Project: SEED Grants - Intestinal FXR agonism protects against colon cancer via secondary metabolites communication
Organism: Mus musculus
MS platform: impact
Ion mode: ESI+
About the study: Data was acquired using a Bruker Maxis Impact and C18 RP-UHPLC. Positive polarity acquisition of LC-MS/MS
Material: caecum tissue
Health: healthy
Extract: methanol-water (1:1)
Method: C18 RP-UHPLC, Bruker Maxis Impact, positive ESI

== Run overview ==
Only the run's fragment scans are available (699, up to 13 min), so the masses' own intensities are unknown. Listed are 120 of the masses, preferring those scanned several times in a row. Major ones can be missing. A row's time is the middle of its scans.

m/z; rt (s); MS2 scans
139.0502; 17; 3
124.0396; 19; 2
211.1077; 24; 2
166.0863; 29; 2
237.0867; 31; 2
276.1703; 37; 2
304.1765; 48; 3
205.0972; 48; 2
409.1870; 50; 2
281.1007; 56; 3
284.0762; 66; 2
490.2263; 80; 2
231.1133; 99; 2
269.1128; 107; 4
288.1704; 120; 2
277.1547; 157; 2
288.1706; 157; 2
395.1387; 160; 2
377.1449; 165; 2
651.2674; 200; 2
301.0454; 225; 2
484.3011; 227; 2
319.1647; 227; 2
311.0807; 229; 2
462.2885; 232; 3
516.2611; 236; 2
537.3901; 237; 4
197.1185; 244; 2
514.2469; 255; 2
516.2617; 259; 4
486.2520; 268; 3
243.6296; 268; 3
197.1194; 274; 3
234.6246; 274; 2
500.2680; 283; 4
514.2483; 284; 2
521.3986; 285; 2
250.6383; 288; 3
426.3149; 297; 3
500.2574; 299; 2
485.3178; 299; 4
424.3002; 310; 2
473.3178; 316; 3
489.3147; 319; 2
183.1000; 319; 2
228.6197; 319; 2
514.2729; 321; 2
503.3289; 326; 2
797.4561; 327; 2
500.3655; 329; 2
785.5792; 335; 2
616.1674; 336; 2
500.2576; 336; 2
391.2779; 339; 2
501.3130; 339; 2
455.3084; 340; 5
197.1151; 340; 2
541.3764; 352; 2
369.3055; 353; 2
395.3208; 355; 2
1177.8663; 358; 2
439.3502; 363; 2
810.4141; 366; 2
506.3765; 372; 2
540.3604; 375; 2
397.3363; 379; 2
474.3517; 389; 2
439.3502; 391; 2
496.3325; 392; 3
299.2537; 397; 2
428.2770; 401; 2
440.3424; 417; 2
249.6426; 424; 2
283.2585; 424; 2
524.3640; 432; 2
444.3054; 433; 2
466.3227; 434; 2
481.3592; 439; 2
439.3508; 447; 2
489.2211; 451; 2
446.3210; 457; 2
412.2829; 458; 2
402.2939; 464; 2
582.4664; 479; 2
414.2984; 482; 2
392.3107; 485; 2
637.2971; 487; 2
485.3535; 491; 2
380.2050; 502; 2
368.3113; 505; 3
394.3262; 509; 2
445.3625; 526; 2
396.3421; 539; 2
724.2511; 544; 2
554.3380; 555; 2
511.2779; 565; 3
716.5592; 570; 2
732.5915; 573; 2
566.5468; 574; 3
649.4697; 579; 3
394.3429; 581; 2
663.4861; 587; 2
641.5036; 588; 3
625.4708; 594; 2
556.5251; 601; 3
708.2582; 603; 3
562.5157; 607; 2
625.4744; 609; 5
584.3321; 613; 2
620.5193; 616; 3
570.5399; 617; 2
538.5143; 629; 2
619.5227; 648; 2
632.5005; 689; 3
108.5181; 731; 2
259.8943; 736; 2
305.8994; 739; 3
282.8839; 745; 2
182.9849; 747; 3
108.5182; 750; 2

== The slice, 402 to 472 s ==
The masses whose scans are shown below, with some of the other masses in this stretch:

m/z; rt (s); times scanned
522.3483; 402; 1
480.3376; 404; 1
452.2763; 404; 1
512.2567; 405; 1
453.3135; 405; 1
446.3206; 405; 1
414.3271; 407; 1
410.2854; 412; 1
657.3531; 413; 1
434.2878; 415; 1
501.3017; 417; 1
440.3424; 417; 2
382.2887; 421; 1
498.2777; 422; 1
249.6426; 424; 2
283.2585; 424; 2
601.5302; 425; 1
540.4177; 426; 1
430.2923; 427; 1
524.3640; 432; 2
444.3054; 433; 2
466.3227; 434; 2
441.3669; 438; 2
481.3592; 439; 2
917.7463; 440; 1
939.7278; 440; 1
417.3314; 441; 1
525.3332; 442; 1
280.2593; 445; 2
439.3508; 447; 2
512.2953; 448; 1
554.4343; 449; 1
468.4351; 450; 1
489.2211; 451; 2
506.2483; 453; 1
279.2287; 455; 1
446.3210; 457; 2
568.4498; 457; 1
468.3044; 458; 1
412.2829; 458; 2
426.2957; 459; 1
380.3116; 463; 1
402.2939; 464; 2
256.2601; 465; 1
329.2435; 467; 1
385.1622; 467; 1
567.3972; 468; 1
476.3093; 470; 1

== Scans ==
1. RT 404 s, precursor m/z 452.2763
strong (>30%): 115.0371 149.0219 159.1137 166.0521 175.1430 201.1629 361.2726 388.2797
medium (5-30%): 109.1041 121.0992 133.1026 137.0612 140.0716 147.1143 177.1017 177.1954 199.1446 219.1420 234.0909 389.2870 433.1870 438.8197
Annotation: Low-mass fragments fit 140.0716 C7H10NO2+, 137.0612 C8H9O2+, 133.1026 C10H13+. No formula scored well. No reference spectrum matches.

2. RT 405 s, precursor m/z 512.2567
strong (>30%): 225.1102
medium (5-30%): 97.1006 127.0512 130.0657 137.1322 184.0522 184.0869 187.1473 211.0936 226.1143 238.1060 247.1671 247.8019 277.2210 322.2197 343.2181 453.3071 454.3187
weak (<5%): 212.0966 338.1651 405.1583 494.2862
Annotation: Low-mass fragments fit 130.0657 C9H8N+, 97.1006 C7H13+. No formula scored well. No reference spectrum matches.

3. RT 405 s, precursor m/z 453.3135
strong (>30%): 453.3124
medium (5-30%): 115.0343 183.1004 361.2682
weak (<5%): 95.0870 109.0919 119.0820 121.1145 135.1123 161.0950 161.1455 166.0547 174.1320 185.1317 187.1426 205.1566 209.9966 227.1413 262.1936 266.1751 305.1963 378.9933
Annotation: Low-mass fragments fit 135.1123 C5H15N2O2+, 95.0870 C7H11+. No formula scored well. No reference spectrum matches.

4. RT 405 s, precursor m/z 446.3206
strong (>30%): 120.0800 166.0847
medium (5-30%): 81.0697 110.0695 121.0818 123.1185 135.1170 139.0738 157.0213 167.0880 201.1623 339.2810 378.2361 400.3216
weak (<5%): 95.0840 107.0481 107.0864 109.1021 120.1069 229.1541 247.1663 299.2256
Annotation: Low-mass fragments fit 135.1170 C10H15+, 81.0697 C6H9+. No formula scored well. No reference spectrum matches.

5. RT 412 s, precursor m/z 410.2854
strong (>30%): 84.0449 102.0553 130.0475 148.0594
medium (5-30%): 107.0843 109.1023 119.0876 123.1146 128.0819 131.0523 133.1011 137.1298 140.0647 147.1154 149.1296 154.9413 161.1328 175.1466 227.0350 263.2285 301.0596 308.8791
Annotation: Low-mass fragments fit 161.1328 C12H17+, 133.1011 C10H13+, 109.1023 C8H13+, 102.0553 C4H8NO2+, 84.0449 C4H6NO+. Often a marker: 84.0449 (glutamate or glutamine fragment); isomers are possible. No formula scored well. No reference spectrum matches.

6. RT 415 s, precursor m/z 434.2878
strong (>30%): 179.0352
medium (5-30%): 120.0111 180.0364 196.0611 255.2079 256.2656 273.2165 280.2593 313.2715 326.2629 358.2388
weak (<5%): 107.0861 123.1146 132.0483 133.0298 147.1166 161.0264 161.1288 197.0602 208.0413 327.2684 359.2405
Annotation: Tentative composition C25H40NO5+. This scan alone may not settle the call. (p = 0.89).
Peak formulas, by exact mass:
133.0298: C8H5O2+
147.1166: C11H15+
179.0352: C9H7O4+
196.0611: C9H10NO4+
197.0602: C13H9O2+
256.2656: C16H34NO+
358.2388: C22H32NO3+

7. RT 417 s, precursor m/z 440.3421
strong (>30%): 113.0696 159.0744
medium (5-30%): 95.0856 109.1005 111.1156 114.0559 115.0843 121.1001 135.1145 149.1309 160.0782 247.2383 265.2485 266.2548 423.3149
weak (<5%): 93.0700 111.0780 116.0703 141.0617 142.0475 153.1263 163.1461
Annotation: Low-mass fragments fit 114.0559 C5H8NO2+, 95.0856 C7H11+. No formula scored well. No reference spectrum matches.

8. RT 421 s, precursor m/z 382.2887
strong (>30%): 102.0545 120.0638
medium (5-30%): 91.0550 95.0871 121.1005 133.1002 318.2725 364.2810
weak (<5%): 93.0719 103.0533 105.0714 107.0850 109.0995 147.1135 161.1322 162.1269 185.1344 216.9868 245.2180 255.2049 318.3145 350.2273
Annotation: Neutral losses: H2O to 364.2810. Low-mass fragments fit 102.0545 C4H8NO2+, 91.0550 C7H7+. No formula scored well. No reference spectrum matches.

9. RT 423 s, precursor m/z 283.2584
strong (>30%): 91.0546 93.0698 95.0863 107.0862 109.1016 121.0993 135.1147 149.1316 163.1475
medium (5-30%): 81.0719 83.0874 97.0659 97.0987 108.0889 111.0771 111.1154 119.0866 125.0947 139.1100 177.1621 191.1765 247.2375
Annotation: Neutral losses: 2 H2O to 247.2375. No formula scored well. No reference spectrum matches.

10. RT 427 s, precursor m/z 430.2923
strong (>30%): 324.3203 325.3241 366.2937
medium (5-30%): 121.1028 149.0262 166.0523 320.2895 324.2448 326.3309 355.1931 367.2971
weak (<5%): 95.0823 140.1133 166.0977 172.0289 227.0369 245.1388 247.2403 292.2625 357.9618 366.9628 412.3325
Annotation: Tentative composition C26H40NO4+. This scan alone may not settle the call. Much of the strong signal is not assigned to this ion.

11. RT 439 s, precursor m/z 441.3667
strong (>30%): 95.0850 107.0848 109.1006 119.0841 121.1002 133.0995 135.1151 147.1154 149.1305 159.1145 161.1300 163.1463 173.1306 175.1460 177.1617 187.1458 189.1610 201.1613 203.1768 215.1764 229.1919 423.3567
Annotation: Neutral losses: H2O to 423.3567. No formula scored well. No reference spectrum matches.

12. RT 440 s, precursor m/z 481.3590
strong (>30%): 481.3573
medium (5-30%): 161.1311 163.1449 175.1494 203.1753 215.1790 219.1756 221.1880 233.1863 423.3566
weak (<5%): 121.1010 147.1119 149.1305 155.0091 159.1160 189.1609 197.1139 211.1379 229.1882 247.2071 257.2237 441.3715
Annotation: Low-mass fragments fit 147.1119 C6H15N2O2+, 121.1010 C9H13+. No formula scored well. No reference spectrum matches.

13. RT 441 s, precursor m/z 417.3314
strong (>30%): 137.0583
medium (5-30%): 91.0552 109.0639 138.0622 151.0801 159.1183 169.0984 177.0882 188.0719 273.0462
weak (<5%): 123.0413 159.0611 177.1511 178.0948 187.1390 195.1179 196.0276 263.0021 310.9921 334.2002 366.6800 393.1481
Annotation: Low-mass fragments fit 159.1183 C12H15+, 91.0552 C7H7+. No formula scored well. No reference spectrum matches.

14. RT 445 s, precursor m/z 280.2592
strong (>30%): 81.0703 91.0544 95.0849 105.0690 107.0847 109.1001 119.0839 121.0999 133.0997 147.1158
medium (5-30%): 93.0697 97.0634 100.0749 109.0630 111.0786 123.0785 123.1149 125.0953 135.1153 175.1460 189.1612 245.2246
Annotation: No formula scored well. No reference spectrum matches.

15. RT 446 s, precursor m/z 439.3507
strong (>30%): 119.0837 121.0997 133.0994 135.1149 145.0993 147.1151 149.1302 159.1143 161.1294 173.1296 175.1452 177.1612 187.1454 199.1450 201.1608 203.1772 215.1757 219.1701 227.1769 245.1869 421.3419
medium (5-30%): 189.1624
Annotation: Tentative composition C28H48NaO2+. May be an in-source fragment. (p = 0.52).
Peak formulas, by exact mass:
245.1869: C15H26NaO+
421.3419: C28H46NaO+

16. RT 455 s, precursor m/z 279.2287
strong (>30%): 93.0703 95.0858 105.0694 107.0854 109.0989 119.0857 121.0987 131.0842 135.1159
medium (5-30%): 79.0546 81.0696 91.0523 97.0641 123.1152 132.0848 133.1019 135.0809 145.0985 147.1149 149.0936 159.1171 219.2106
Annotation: Low-mass fragments fit 79.0546 C6H7+. No formula scored well. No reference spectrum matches.

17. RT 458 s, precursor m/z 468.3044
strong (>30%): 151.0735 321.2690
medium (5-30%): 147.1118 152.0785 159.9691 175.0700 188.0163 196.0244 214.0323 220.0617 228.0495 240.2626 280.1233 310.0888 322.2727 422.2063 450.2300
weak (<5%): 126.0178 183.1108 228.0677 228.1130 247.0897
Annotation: Tentative composition C27H43NNaO4+. Another ion of the same compound would help confirm this. (p = 0.53).
Peak formulas, by exact mass:
151.0735: C7H12NaO2+
220.0617: C11H10NO4+

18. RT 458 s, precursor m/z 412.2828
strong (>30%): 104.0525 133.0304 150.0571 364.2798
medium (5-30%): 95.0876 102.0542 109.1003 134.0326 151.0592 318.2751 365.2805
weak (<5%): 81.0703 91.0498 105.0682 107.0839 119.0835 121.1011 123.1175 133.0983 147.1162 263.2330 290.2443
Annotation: Neutral losses: CH4S to 364.2798. Low-mass fragments fit 102.0542 C4H8NO2+. No formula scored well. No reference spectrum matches.

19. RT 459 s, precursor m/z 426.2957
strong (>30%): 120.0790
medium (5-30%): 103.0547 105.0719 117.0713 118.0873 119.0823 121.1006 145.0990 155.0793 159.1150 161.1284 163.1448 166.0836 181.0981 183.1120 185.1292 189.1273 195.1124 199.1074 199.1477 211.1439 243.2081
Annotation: Low-mass fragments fit 118.0873 C5H12NO2+, 117.0713 C9H9+, 103.0547 C8H7+. Formula candidates: C22H40N3O5+, score 0.27. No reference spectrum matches.

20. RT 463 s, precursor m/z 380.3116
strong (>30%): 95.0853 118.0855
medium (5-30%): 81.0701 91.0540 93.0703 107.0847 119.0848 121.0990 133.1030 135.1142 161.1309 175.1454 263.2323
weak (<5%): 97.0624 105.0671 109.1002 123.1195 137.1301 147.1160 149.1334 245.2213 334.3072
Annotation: Low-mass fragments fit 118.0855 C5H12NO2+, 95.0853 C7H11+, 93.0703 C7H9+, 81.0701 C6H9+. No formula scored well. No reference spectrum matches.

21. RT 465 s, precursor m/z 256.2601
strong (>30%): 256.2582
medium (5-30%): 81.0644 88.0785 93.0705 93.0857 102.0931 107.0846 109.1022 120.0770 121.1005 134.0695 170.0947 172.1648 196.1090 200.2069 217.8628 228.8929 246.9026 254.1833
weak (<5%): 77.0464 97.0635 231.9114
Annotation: No formula scored well. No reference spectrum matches.

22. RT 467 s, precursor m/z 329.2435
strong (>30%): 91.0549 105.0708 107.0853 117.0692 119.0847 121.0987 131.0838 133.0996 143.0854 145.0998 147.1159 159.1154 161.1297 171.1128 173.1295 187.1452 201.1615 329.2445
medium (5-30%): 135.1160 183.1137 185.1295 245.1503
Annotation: Tentative composition C20H34NaO2+. This scan alone may not settle the call. (p = 0.66).
Peak formulas, by exact mass:
91.0549: C7H7+
105.0708: C8H9+
107.0853: C8H11+
117.0692: C9H9+
119.0847: C9H11+
143.0854: C11H11+
245.1503: C14H22NaO2+
329.2445: C20H34NaO2+ (precursor)

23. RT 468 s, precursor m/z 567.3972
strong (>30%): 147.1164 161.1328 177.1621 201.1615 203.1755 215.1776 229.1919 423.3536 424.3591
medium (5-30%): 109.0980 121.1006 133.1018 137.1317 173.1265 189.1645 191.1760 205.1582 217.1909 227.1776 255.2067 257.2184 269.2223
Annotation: Low-mass fragments fit 161.1328 C12H17+, 133.1018 C10H13+. No formula scored well. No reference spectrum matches.

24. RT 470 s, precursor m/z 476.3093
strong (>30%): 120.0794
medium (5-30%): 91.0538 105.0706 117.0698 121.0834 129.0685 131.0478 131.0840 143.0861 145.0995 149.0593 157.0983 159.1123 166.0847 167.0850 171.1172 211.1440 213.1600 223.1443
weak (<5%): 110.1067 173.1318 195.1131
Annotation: Low-mass fragments fit 171.1172 C13H15+, 143.0861 C11H11+, 117.0698 C9H9+, 105.0706 C8H9+. No formula scored well. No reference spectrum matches.

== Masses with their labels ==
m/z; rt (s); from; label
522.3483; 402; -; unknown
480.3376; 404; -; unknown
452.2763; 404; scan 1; unknown
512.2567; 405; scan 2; unknown
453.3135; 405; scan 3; unknown
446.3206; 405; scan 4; unknown
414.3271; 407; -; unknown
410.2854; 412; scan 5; unknown
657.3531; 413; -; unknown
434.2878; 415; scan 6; tentatively C25H40NO5+
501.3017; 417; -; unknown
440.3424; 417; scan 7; unknown
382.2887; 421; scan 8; unknown
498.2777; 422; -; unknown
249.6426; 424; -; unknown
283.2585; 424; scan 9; unknown
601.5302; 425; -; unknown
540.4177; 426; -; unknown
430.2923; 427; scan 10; tentatively C26H40NO4+ (the spectrum may be mixed)
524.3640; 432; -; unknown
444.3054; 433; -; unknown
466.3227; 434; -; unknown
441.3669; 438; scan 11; unknown
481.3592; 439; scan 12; unknown
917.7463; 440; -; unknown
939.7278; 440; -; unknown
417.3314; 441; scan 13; unknown
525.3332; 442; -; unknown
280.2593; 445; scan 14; unknown
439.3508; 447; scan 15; tentatively C28H48NaO2+
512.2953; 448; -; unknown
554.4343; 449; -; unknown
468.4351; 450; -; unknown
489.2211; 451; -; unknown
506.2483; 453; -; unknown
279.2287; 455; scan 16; unknown
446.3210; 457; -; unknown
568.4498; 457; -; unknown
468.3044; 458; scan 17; tentatively C27H43NNaO4+
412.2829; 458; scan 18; unknown
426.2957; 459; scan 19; unknown
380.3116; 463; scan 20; unknown
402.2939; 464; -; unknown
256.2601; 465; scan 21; unknown
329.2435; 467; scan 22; tentatively C20H34NaO2+
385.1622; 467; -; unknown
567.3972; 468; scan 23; unknown
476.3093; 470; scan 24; unknown